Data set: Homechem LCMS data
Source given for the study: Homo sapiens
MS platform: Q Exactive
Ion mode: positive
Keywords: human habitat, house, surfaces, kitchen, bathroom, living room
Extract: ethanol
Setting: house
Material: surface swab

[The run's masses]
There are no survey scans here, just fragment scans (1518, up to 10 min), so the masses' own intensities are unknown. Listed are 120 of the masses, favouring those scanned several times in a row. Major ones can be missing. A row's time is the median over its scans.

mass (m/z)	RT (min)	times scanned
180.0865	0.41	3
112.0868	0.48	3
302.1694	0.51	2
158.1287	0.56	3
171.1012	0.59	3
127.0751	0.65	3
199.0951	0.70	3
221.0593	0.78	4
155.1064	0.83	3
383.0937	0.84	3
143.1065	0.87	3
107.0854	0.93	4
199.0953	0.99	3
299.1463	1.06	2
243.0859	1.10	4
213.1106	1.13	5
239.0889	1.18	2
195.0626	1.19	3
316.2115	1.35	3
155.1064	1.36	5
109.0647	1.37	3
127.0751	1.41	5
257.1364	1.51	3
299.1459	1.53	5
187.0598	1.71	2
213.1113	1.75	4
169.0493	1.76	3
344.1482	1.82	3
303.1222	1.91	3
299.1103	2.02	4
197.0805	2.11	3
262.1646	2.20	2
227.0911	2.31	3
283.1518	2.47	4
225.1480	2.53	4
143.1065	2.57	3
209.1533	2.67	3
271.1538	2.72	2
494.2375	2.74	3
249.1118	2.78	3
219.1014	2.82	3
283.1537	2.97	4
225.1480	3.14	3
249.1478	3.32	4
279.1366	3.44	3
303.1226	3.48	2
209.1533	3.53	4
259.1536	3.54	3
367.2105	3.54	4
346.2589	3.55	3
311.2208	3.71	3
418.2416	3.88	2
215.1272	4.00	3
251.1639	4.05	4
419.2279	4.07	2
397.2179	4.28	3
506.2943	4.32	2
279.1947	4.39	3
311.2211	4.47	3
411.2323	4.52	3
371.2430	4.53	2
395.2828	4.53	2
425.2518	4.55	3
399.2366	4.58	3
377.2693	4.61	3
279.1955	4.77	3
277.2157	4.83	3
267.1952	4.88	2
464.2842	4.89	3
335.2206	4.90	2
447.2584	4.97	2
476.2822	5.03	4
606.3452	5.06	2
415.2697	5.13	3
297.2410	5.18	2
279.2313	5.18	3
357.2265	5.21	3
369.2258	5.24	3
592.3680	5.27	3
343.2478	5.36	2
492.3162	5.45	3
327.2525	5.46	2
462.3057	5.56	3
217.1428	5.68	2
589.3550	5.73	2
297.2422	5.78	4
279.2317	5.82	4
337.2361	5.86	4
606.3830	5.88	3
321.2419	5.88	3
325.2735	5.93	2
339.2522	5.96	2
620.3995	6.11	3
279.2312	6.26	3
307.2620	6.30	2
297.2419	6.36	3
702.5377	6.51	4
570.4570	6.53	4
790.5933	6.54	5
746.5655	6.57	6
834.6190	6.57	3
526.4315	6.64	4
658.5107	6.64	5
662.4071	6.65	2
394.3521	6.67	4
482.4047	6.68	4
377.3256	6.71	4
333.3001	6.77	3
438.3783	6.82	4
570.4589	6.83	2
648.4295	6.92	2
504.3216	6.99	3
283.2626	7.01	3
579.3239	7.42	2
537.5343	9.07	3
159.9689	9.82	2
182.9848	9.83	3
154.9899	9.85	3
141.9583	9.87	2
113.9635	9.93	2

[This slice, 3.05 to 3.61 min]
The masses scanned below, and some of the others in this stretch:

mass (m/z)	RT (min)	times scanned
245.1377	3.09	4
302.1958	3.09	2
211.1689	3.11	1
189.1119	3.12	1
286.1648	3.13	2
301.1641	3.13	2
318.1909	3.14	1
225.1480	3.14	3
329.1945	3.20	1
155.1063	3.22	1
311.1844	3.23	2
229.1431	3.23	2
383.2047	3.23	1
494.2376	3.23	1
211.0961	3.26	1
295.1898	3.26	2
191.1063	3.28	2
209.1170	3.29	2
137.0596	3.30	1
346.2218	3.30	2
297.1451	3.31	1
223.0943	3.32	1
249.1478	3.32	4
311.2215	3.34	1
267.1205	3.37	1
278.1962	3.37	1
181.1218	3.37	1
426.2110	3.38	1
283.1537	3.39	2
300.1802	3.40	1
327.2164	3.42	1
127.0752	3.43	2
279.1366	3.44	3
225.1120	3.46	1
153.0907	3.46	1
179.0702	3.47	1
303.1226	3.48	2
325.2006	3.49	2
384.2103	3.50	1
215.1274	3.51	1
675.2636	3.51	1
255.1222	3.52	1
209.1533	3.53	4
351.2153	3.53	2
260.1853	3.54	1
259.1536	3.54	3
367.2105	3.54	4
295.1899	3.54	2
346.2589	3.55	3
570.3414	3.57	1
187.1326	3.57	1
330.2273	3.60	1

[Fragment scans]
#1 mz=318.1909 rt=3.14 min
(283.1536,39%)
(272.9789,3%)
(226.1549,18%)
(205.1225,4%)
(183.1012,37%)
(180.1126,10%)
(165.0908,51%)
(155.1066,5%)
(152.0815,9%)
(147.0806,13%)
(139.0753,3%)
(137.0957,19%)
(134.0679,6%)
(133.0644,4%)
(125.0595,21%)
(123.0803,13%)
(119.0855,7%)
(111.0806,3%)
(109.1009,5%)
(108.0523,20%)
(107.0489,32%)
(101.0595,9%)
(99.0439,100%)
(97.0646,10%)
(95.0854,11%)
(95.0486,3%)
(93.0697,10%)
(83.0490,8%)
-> C15H28NO6+; most likely C15H24O6 as [M+NH4]+. No structure assigned.
Annotated peaks:
m/z 83.0490 C5H7O+
m/z 93.0697 C7H9+
m/z 95.0854 C7H11+
m/z 97.0646 C6H9O+
m/z 99.0439 C5H7O2+
m/z 101.0595 C5H9O2+
m/z 107.0489 C7H7O+
m/z 109.1009 C8H13+
m/z 119.0855 C9H11+
m/z 125.0595 C7H9O2+
m/z 137.0957 C9H13O+
m/z 147.0806 C10H11O+
m/z 155.1066 C9H15O2+
m/z 165.0908 C10H13O2+
m/z 183.1012 C10H15O3+
m/z 283.1536 C15H23O5+ (H2O + NH3 lost)

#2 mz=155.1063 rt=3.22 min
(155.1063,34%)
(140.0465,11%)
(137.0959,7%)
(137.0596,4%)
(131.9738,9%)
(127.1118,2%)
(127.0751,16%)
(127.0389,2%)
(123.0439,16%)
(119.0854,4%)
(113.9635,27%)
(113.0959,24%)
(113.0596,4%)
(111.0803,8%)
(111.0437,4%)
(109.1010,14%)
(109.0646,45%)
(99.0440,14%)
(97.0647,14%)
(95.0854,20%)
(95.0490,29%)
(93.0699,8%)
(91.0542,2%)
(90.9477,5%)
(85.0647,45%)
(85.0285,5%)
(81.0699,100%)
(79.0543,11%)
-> C9H15O2+; most likely C9H14O2 as [M+H]+. No structure assigned.
Annotated peaks:
m/z 79.0543 C6H7+ (C3H8O2 lost)
m/z 81.0699 C6H9+ (C3H6O2 lost)
m/z 85.0285 C4H5O2+ (C5H10 lost)
m/z 85.0647 C5H9O+ (C4H6O lost)
m/z 93.0699 C7H9+ (C2H6O2 lost)
m/z 95.0490 C6H7O+ (C3H8O lost)
m/z 95.0854 C7H11+ (C2H4O2 lost)
m/z 97.0647 C6H9O+ (C3H6O lost)
m/z 99.0440 C5H7O2+ (C4H8 lost)
m/z 109.0646 C7H9O+ (C2H6O lost)
m/z 109.1010 C8H13+ (CH2O2 lost)
m/z 111.0437 C6H7O2+ (C3H8 lost)
m/z 111.0803 C7H11O+ (C2H4O lost)
m/z 113.0959 C7H13O+ (C2H2O lost)
m/z 119.0854 C9H11+ (2 H2O lost)
m/z 127.0751 C7H11O2+ (C2H4 lost)
m/z 137.0959 C9H13O+ (H2O lost)
m/z 155.1063 C9H15O2+ (precursor)

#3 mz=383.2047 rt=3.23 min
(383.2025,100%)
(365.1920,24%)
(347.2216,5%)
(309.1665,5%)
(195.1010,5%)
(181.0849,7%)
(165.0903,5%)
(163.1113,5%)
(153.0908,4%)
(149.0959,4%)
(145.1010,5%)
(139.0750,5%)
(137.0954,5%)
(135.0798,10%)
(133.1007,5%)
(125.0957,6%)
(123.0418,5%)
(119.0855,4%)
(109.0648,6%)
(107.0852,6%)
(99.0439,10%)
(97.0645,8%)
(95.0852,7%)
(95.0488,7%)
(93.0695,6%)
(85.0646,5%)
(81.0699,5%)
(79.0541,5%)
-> Tentative composition C18H32NaO7+. This scan alone may not settle the call.
Annotated peaks:
m/z 79.0541 C6H7+
m/z 81.0699 C6H9+
m/z 85.0646 C5H9O+
m/z 93.0695 C7H9+
m/z 95.0488 C6H7O+
m/z 95.0852 C7H11+
m/z 97.0645 C6H9O+
m/z 99.0439 C5H7O2+
m/z 107.0852 C8H11+
m/z 109.0648 C7H9O+
m/z 119.0855 C9H11+
m/z 123.0418 C5H8NaO2+
m/z 133.1007 C10H13+
m/z 137.0954 C9H13O+
m/z 139.0750 C8H11O2+
m/z 145.1010 C11H13+
m/z 149.0959 C10H13O+
m/z 153.0908 C9H13O2+
m/z 163.1113 C11H15O+
m/z 165.0903 C10H13O2+
m/z 181.0849 C10H13O3+
m/z 195.1010 C11H15O3+
m/z 309.1665 C15H26NaO5+ (C3H6O2 lost)
m/z 365.1920 C18H30NaO6+ (H2O lost)
m/z 383.2025 C18H32NaO7+ (precursor)

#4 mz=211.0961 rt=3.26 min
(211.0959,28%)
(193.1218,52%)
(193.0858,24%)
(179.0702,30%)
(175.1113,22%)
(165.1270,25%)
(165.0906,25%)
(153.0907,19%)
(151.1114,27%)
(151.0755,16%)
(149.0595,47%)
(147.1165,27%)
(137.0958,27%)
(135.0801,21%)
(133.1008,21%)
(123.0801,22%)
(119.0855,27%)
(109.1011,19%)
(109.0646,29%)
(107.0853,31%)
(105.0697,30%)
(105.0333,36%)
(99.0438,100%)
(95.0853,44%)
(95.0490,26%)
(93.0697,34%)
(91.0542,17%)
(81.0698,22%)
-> Tentatively 2-(2-Hydroxyethoxy)ethyl benzoate, O=C(OCCOCCO)c1ccccc1 (C11H14O4, [M+H]+). Likely class: Benzene and substituted derivatives.
Chance of each structure for C11H14O4 [M+H]+:
2-(2-Hydroxyethoxy)ethyl benzoate, O=C(OCCOCCO)c1ccccc1, p=0.52
something else, p=0.48
Annotated peaks:
m/z 81.0698 C6H9+
m/z 91.0542 C7H7+
m/z 93.0697 C7H9+
m/z 95.0490 C6H7O+
m/z 95.0853 C7H11+
m/z 99.0438 C5H7O2+
m/z 105.0333 C7H5O+
m/z 105.0697 C8H9+
m/z 107.0853 C8H11+
m/z 109.0646 C7H9O+
m/z 109.1011 C8H13+
m/z 119.0855 C9H11+ (C2H4O4 lost)
m/z 133.1008 C10H13+ (CH2O4 lost)
m/z 137.0958 C9H13O+ (C2H2O3 lost)
m/z 149.0595 C9H9O2+ (C2H6O2 lost)
m/z 151.0755 C9H11O2+ (C2H4O2 lost)
m/z 153.0907 C9H13O2+ (C2H2O2 lost)
m/z 165.0906 C10H13O2+ (CH2O2 lost)
m/z 179.0702 C10H11O3+ (CH4O lost)
m/z 193.0858 C11H13O3+ (H2O lost)
m/z 211.0959 C11H15O4+ (precursor)

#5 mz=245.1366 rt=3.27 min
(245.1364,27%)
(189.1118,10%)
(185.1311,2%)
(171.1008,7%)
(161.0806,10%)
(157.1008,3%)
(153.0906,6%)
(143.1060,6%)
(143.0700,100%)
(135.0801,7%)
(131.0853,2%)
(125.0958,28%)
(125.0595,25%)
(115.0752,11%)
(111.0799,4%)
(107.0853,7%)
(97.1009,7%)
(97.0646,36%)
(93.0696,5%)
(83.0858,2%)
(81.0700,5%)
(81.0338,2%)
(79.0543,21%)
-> Tentative composition C12H21O5+. This ion alone may not settle the call.
Annotated peaks:
m/z 79.0543 C6H7+
m/z 81.0700 C6H9+
m/z 93.0696 C7H9+
m/z 97.0646 C6H9O+
m/z 97.1009 C7H13+
m/z 107.0853 C8H11+
m/z 115.0752 C6H11O2+
m/z 125.0595 C7H9O2+
m/z 143.0700 C7H11O3+
m/z 143.1060 C8H15O2+
m/z 153.0906 C9H13O2+ (C3H8O3 lost)
m/z 161.0806 C7H13O4+ (C5H8O lost)
m/z 171.1008 C9H15O3+ (C3H6O2 lost)
m/z 189.1118 C9H17O4+ (C3H4O lost)
m/z 245.1364 C12H21O5+ (precursor)

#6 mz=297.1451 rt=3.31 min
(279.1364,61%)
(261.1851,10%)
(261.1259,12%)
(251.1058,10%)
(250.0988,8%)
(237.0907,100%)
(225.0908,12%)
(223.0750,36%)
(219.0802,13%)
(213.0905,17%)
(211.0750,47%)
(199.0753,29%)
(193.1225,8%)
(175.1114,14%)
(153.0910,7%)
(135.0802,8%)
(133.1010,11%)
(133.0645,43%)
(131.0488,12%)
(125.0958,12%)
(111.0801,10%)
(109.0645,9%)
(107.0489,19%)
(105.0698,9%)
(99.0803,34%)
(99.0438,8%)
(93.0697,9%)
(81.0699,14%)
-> Fragments with one fitting formula: 133.1010 C10H13+, 105.0698 C8H9+, 99.0803 C6H11O+, 93.0697 C7H9+, 81.0699 C6H9+.

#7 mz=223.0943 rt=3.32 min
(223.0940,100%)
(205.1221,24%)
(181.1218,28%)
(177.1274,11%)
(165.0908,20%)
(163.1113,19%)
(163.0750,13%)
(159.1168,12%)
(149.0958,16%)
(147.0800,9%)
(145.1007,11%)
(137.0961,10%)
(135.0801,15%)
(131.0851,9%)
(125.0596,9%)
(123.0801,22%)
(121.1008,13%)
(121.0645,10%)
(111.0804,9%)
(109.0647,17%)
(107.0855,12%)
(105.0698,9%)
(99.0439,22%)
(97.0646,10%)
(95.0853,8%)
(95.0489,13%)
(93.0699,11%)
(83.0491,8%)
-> C10H16NaO4+; most likely C10H16O4 as [M+Na]+. No structure assigned. This scan alone may not settle the call.
Annotated peaks:
m/z 83.0491 C5H7O+
m/z 93.0699 C7H9+
m/z 95.0489 C6H7O+
m/z 95.0853 C7H11+
m/z 97.0646 C6H9O+
m/z 99.0439 C5H7O2+
m/z 105.0698 C8H9+
m/z 107.0855 C8H11+
m/z 109.0647 C7H9O+
m/z 111.0804 C7H11O+
m/z 121.0645 C8H9O+
m/z 125.0596 C7H9O2+ (C3H7NaO2 lost)
m/z 131.0851 C10H11+
m/z 137.0961 C9H13O+ (CH3NaO3 lost)
m/z 147.0800 C10H11O+
m/z 149.0958 C10H13O+
m/z 163.0750 C10H11O2+
m/z 165.0908 C10H13O2+
m/z 223.0940 C10H16NaO4+ (precursor)

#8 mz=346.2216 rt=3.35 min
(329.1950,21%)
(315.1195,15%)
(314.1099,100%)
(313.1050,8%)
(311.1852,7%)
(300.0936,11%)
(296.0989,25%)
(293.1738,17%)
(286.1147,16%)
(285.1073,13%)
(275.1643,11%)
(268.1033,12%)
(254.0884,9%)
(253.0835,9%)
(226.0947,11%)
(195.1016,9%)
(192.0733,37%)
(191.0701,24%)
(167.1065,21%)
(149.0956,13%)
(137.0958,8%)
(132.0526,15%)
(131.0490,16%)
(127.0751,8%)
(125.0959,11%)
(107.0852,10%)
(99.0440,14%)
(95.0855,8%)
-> C17H32NO6+; most likely C17H28O6 as [M+NH4]+. No structure assigned. Some main peaks are unassigned, so the spectrum may be mixed.

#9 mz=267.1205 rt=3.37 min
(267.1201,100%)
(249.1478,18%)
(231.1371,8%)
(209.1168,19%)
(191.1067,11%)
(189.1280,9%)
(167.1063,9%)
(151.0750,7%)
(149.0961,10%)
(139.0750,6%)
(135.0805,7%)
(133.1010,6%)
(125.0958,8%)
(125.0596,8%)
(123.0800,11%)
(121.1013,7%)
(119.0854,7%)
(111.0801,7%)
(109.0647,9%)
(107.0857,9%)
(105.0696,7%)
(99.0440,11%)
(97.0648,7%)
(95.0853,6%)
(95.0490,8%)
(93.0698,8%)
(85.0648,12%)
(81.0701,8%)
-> C12H20NaO5+; most likely C12H20O5 as [M+Na]+. No structure assigned.
Annotated peaks:
m/z 81.0701 C6H9+
m/z 85.0648 C5H9O+
m/z 93.0698 C7H9+
m/z 95.0490 C6H7O+
m/z 95.0853 C7H11+
m/z 97.0648 C6H9O+
m/z 99.0440 C5H7O2+
m/z 105.0696 C8H9+
m/z 107.0857 C8H11+
m/z 109.0647 C7H9O+
m/z 111.0801 C7H11O+
m/z 119.0854 C9H11+
m/z 125.0596 C7H9O2+
m/z 133.1010 C10H13+
m/z 139.0750 C8H11O2+
m/z 149.0961 C10H13O+
m/z 151.0750 C9H11O2+
m/z 167.1063 C10H15O2+
m/z 191.1067 C12H15O2+
m/z 209.1168 C12H17O3+
m/z 267.1201 C12H20NaO5+ (precursor)

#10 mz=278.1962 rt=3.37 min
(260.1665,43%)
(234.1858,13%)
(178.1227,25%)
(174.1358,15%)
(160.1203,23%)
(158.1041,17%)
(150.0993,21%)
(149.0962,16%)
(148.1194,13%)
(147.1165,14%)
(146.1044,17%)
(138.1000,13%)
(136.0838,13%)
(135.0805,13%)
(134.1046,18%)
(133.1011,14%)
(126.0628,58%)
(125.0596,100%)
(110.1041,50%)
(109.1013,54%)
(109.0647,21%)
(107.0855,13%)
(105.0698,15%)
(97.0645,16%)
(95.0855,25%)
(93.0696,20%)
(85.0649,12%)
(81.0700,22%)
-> Tentative composition C13H28NO5+. This scan alone may not settle the call.
Annotated peaks:
m/z 81.0700 C6H9+
m/z 85.0649 C5H9O+
m/z 93.0696 C7H9+
m/z 95.0855 C7H11+
m/z 97.0645 C6H9O+
m/z 105.0698 C8H9+
m/z 107.0855 C8H11+
m/z 109.0647 C7H9O+
m/z 109.1013 C8H13+
m/z 125.0596 C7H9O2+
m/z 133.1011 C10H13+
m/z 147.1165 C11H15+
m/z 149.0962 C10H13O+
m/z 178.1227 C11H16NO+

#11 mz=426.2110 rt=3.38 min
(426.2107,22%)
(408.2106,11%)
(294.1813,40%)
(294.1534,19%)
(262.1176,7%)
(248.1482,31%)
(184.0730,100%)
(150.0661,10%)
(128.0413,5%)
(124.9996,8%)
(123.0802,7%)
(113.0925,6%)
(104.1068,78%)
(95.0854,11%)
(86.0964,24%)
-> Fragments with one fitting formula: 104.1068 C5H14NO+, 95.0854 C7H11+, 86.0964 C5H12N+.

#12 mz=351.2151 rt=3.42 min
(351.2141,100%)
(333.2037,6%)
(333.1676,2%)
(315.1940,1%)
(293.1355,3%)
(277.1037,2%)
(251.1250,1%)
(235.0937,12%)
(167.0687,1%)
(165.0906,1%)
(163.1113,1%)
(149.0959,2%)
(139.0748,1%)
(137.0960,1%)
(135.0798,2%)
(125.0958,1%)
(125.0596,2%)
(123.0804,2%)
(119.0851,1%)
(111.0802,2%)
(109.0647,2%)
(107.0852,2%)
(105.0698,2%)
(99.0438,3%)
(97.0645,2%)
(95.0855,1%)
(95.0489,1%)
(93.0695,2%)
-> Tentative composition C18H32NaO5+.
Annotated peaks:
m/z 93.0695 C7H9+
m/z 95.0489 C6H7O+
m/z 95.0855 C7H11+
m/z 97.0645 C6H9O+
m/z 99.0438 C5H7O2+
m/z 105.0698 C8H9+
m/z 107.0852 C8H11+
m/z 109.0647 C7H9O+
m/z 111.0802 C7H11O+
m/z 119.0851 C9H11+
m/z 125.0596 C7H9O2+
m/z 137.0960 C9H13O+
m/z 139.0748 C8H11O2+
m/z 149.0959 C10H13O+
m/z 163.1113 C11H15O+
m/z 165.0906 C10H13O2+
m/z 235.0937 C11H16NaO4+
m/z 251.1250 C12H20NaO4+
m/z 293.1355 C14H22NaO5+ (C4H10 lost)
m/z 333.2037 C18H30NaO4+ (H2O lost)
m/z 351.2141 C18H32NaO5+ (precursor)

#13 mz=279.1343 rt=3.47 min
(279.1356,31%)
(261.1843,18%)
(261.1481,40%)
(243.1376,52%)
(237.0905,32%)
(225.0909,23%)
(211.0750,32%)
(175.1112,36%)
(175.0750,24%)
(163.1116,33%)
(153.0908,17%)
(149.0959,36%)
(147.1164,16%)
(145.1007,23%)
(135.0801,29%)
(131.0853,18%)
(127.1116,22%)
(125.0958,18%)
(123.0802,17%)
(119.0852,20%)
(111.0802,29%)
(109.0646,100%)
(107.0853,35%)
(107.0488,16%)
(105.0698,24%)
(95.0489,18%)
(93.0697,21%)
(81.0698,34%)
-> Fragments with one fitting formula: 163.1116 C11H15O+, 149.0959 C10H13O+, 147.1164 C11H15+, 145.1007 C11H13+, 131.0853 C10H11+, 127.1116 C8H15O+, 119.0852 C9H11+, 109.0646 C7H9O+, 107.0853 C8H11+, 105.0698 C8H9+, 95.0489 C6H7O+, 93.0697 C7H9+, 81.0698 C6H9+.

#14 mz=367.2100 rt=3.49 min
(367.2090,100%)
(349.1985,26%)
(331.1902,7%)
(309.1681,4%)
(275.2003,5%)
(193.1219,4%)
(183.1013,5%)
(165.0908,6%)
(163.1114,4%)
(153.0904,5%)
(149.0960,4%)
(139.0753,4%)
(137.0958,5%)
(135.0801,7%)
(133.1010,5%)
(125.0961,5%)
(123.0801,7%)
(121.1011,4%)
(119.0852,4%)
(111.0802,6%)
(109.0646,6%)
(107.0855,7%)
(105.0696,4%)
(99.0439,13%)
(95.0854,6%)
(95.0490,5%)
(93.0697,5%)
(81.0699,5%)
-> Tentative composition C18H32NaO6+.
Annotated peaks:
m/z 81.0699 C6H9+
m/z 93.0697 C7H9+
m/z 95.0490 C6H7O+
m/z 95.0854 C7H11+
m/z 99.0439 C5H7O2+
m/z 105.0696 C8H9+
m/z 107.0855 C8H11+
m/z 109.0646 C7H9O+
m/z 111.0802 C7H11O+
m/z 119.0852 C9H11+
m/z 133.1010 C10H13+
m/z 137.0958 C9H13O+
m/z 139.0753 C8H11O2+
m/z 149.0960 C10H13O+
m/z 153.0904 C9H13O2+
m/z 163.1114 C11H15O+
m/z 165.0908 C10H13O2+
m/z 183.1013 C10H15O3+
m/z 193.1219 C12H17O2+
m/z 275.2003 C18H27O2+
m/z 349.1985 C18H30NaO5+ (H2O lost)
m/z 367.2090 C18H32NaO6+ (precursor)

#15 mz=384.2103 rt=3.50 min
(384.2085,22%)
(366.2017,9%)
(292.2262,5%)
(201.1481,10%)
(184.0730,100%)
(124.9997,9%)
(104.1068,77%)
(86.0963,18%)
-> Candidate ion formulas, none certain: C18H30N3O6+, score 0.14. Fragments with one fitting formula: 104.1068 C5H14NO+, 86.0963 C5H12N+.

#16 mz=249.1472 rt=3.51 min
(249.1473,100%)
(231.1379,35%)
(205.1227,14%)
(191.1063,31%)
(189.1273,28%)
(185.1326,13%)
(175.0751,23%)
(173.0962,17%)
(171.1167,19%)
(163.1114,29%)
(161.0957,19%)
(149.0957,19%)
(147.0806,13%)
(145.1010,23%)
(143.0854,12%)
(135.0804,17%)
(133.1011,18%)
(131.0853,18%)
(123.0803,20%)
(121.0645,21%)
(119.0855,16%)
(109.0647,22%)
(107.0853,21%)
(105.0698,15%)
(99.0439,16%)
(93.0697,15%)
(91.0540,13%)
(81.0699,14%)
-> The ion is C15H21O3+. This scan alone may not settle the call.
Annotated peaks:
m/z 81.0699 C6H9+
m/z 91.0540 C7H7+
m/z 93.0697 C7H9+
m/z 99.0439 C5H7O2+
m/z 105.0698 C8H9+
m/z 107.0853 C8H11+
m/z 109.0647 C7H9O+
m/z 119.0855 C9H11+
m/z 121.0645 C8H9O+
m/z 131.0853 C10H11+
m/z 133.1011 C10H13+
m/z 143.0854 C11H11+
m/z 145.1010 C11H13+
m/z 147.0806 C10H11O+
m/z 149.0957 C10H13O+
m/z 161.0957 C11H13O+ (C4H8O2 lost)
m/z 163.1114 C11H15O+ (C4H6O2 lost)
m/z 171.1167 C13H15+ (C2H6O3 lost)
m/z 173.0962 C12H13O+ (C3H8O2 lost)
m/z 175.0751 C11H11O2+ (C4H10O lost)
m/z 185.1326 C14H17+ (CH2O2 + H2O lost)
m/z 189.1273 C13H17O+ (C2H4O2 lost)
m/z 191.1063 C12H15O2+ (C3H6O lost)
m/z 205.1227 C13H17O2+ (C2H4O lost)
m/z 231.1379 C15H19O2+ (H2O lost)
m/z 249.1473 C15H21O3+ (precursor)

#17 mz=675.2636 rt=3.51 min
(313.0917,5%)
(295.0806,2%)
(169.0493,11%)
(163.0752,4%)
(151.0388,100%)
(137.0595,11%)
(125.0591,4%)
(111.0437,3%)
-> Tentatively COc1cc(CC(CO)C(CO)Cc2ccc(OC3OC(COC(=O)c4ccc(O)c(OC)c4)C(O)C(O)C3O)c(OC)c2)ccc1O or a related isomer (C34H42O14, [M+H]+). Likely class: Lignan glycosides.
Chance of each structure for C34H42O14 [M+H]+:
COc1cc(CC(CO)C(CO)Cc2ccc(OC3OC(COC(=O)c4ccc(O)c(OC)c4)C(O)C(O)C3O)c(OC)c2)ccc1O, p=0.41
something else, p=0.59
Annotated peaks:
m/z 125.0591 C7H9O2+
m/z 137.0595 C8H9O2+
m/z 151.0388 C8H7O3+
m/z 163.0752 C10H11O2+
m/z 169.0493 C8H9O4+
m/z 313.0917 C14H17O8+

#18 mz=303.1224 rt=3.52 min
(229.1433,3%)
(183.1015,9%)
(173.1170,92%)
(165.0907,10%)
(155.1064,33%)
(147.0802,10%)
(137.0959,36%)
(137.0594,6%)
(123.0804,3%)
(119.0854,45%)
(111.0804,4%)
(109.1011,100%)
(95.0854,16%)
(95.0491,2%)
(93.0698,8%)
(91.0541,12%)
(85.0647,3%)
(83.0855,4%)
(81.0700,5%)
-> Tentative composition C17H19O5+. This scan alone may not settle the call.
Annotated peaks:
m/z 81.0700 C6H9+
m/z 83.0855 C6H11+
m/z 91.0541 C7H7+
m/z 93.0698 C7H9+
m/z 95.0854 C7H11+
m/z 109.1011 C8H13+
m/z 111.0804 C7H11O+
m/z 119.0854 C9H11+
m/z 137.0594 C8H9O2+
m/z 137.0959 C9H13O+
m/z 147.0802 C10H11O+
m/z 155.1064 C9H15O2+
m/z 165.0907 C10H13O2+
m/z 183.1015 C10H15O3+

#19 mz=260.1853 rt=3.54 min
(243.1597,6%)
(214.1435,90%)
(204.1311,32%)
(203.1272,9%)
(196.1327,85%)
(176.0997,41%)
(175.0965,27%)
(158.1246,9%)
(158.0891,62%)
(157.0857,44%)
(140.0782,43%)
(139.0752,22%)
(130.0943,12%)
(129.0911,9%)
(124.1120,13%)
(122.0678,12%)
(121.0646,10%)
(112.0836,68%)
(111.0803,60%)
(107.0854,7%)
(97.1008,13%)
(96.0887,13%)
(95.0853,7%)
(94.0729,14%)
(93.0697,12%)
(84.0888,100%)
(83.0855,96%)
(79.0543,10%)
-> The ion is C13H26NO4+.
Annotated peaks:
m/z 79.0543 C6H7+
m/z 83.0855 C6H11+
m/z 93.0697 C7H9+
m/z 95.0853 C7H11+
m/z 97.1008 C7H13+
m/z 107.0854 C8H11+
m/z 111.0803 C7H11O+
m/z 121.0646 C8H9O+
m/z 124.1120 C8H14N+
m/z 129.0911 C7H13O2+
m/z 139.0752 C8H11O2+
m/z 157.0857 C8H13O3+
m/z 175.0965 C8H15O4+ (C5H11N lost)
m/z 196.1327 C11H18NO2+
m/z 203.1272 C10H19O4+ (C3H7N lost)
m/z 214.1435 C11H20NO3+ (C2H6O lost)
m/z 243.1597 C13H23O4+ (NH3 lost)

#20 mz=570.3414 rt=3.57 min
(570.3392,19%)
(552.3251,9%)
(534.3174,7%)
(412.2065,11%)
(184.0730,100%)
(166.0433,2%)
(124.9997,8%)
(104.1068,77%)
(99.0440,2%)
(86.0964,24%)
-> Tentatively the lipid LPC 18:1;O3 (C26H52NO10P, [M+H]+).
Annotated peaks:
m/z 86.0964 C5H12N+
m/z 104.1068 C5H14NO+
m/z 124.9997 C2H6O4P+
m/z 184.0730 C5H15NO4P+
m/z 534.3174 C26H49NO8P+ (2 H2O lost)
m/z 570.3392 C26H53NO10P+ (precursor)

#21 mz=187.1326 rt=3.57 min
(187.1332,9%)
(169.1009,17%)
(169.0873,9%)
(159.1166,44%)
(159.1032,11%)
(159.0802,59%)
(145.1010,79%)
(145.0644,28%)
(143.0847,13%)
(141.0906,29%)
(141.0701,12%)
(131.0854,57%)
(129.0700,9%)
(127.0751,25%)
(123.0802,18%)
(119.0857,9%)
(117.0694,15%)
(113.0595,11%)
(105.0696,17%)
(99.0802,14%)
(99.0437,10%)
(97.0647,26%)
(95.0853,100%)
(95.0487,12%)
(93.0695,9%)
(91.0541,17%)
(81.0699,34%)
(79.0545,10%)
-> C10H19O3+; most likely C10H18O3 as [M+H]+. No structure assigned.

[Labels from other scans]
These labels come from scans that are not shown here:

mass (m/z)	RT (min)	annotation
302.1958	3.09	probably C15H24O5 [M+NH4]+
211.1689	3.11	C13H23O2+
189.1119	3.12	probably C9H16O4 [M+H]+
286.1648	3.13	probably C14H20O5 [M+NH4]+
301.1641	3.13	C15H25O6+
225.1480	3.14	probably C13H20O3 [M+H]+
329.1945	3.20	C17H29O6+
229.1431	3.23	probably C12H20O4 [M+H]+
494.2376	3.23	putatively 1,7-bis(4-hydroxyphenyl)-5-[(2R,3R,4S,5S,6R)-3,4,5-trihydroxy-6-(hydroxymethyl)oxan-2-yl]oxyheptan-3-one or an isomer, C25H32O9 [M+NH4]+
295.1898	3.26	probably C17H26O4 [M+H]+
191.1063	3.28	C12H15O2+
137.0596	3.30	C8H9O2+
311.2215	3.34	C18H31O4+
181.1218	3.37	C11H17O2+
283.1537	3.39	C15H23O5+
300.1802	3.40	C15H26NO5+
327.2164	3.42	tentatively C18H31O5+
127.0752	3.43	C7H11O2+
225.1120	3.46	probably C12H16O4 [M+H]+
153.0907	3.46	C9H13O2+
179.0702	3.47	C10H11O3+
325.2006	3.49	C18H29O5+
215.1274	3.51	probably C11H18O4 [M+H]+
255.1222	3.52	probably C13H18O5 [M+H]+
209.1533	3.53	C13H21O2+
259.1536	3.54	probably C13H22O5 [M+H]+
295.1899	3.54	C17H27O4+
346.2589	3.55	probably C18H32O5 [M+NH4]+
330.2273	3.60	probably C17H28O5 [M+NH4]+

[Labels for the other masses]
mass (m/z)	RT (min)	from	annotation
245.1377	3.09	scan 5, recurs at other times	tentatively C12H21O5+ (perhaps background, or a peak's tail)
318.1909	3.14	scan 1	probably C15H24O6 [M+NH4]+
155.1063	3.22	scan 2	probably C9H14O2 [M+H]+
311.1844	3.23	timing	probably [M+H-H2O]+ of the molecule that gives 346.2218 (C17H28O6)
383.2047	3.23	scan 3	tentatively C18H32NaO7+
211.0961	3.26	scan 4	tentatively 2-(2-Hydroxyethoxy)ethyl benzoate, C11H14O4 [M+H]+, usually a lab contaminant
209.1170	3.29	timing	probably [M+H-2H2O]+ of the molecule that gives 267.1205 (C12H20O5)
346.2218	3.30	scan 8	probably C17H28O6 [M+NH4]+ (the spectrum may be mixed)
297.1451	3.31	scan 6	unknown
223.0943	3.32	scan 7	probably C10H16O4 [M+Na]+
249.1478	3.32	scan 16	probably C15H21O3+
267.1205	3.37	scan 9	probably C12H20O5 [M+Na]+
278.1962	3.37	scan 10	tentatively C13H28NO5+
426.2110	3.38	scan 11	unknown
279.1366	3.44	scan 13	unknown
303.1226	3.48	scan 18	tentatively C17H19O5+
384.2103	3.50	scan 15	unknown
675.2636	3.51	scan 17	tentatively COc1cc(CC(CO)C(CO)Cc2ccc(OC3OC(COC(=O)c4ccc(O)c(OC)c4)C(O)C(O)C3O)c(OC)c2)ccc1O or an isomer, C34H42O14 [M+H]+
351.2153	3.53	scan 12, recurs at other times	tentatively C18H32NaO5+ (perhaps background, or a peak's tail)
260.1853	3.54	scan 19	C13H26NO4+
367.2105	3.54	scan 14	tentatively C18H32NaO6+
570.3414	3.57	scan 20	tentatively LPC 18:1;O3, C26H52NO10P [M+H]+
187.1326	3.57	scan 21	probably C10H18O3 [M+H]+

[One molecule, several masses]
- At 3.30 min, 2 masses probably come from one molecule, C17H28O6: 346.2218 [M+NH4]+ and 311.1844 [M+H-H2O]+.
- At 3.37 min, 2 masses probably come from one molecule, C12H20O5: 267.1205 [M+Na]+ and 209.1170 [M+H-2H2O]+.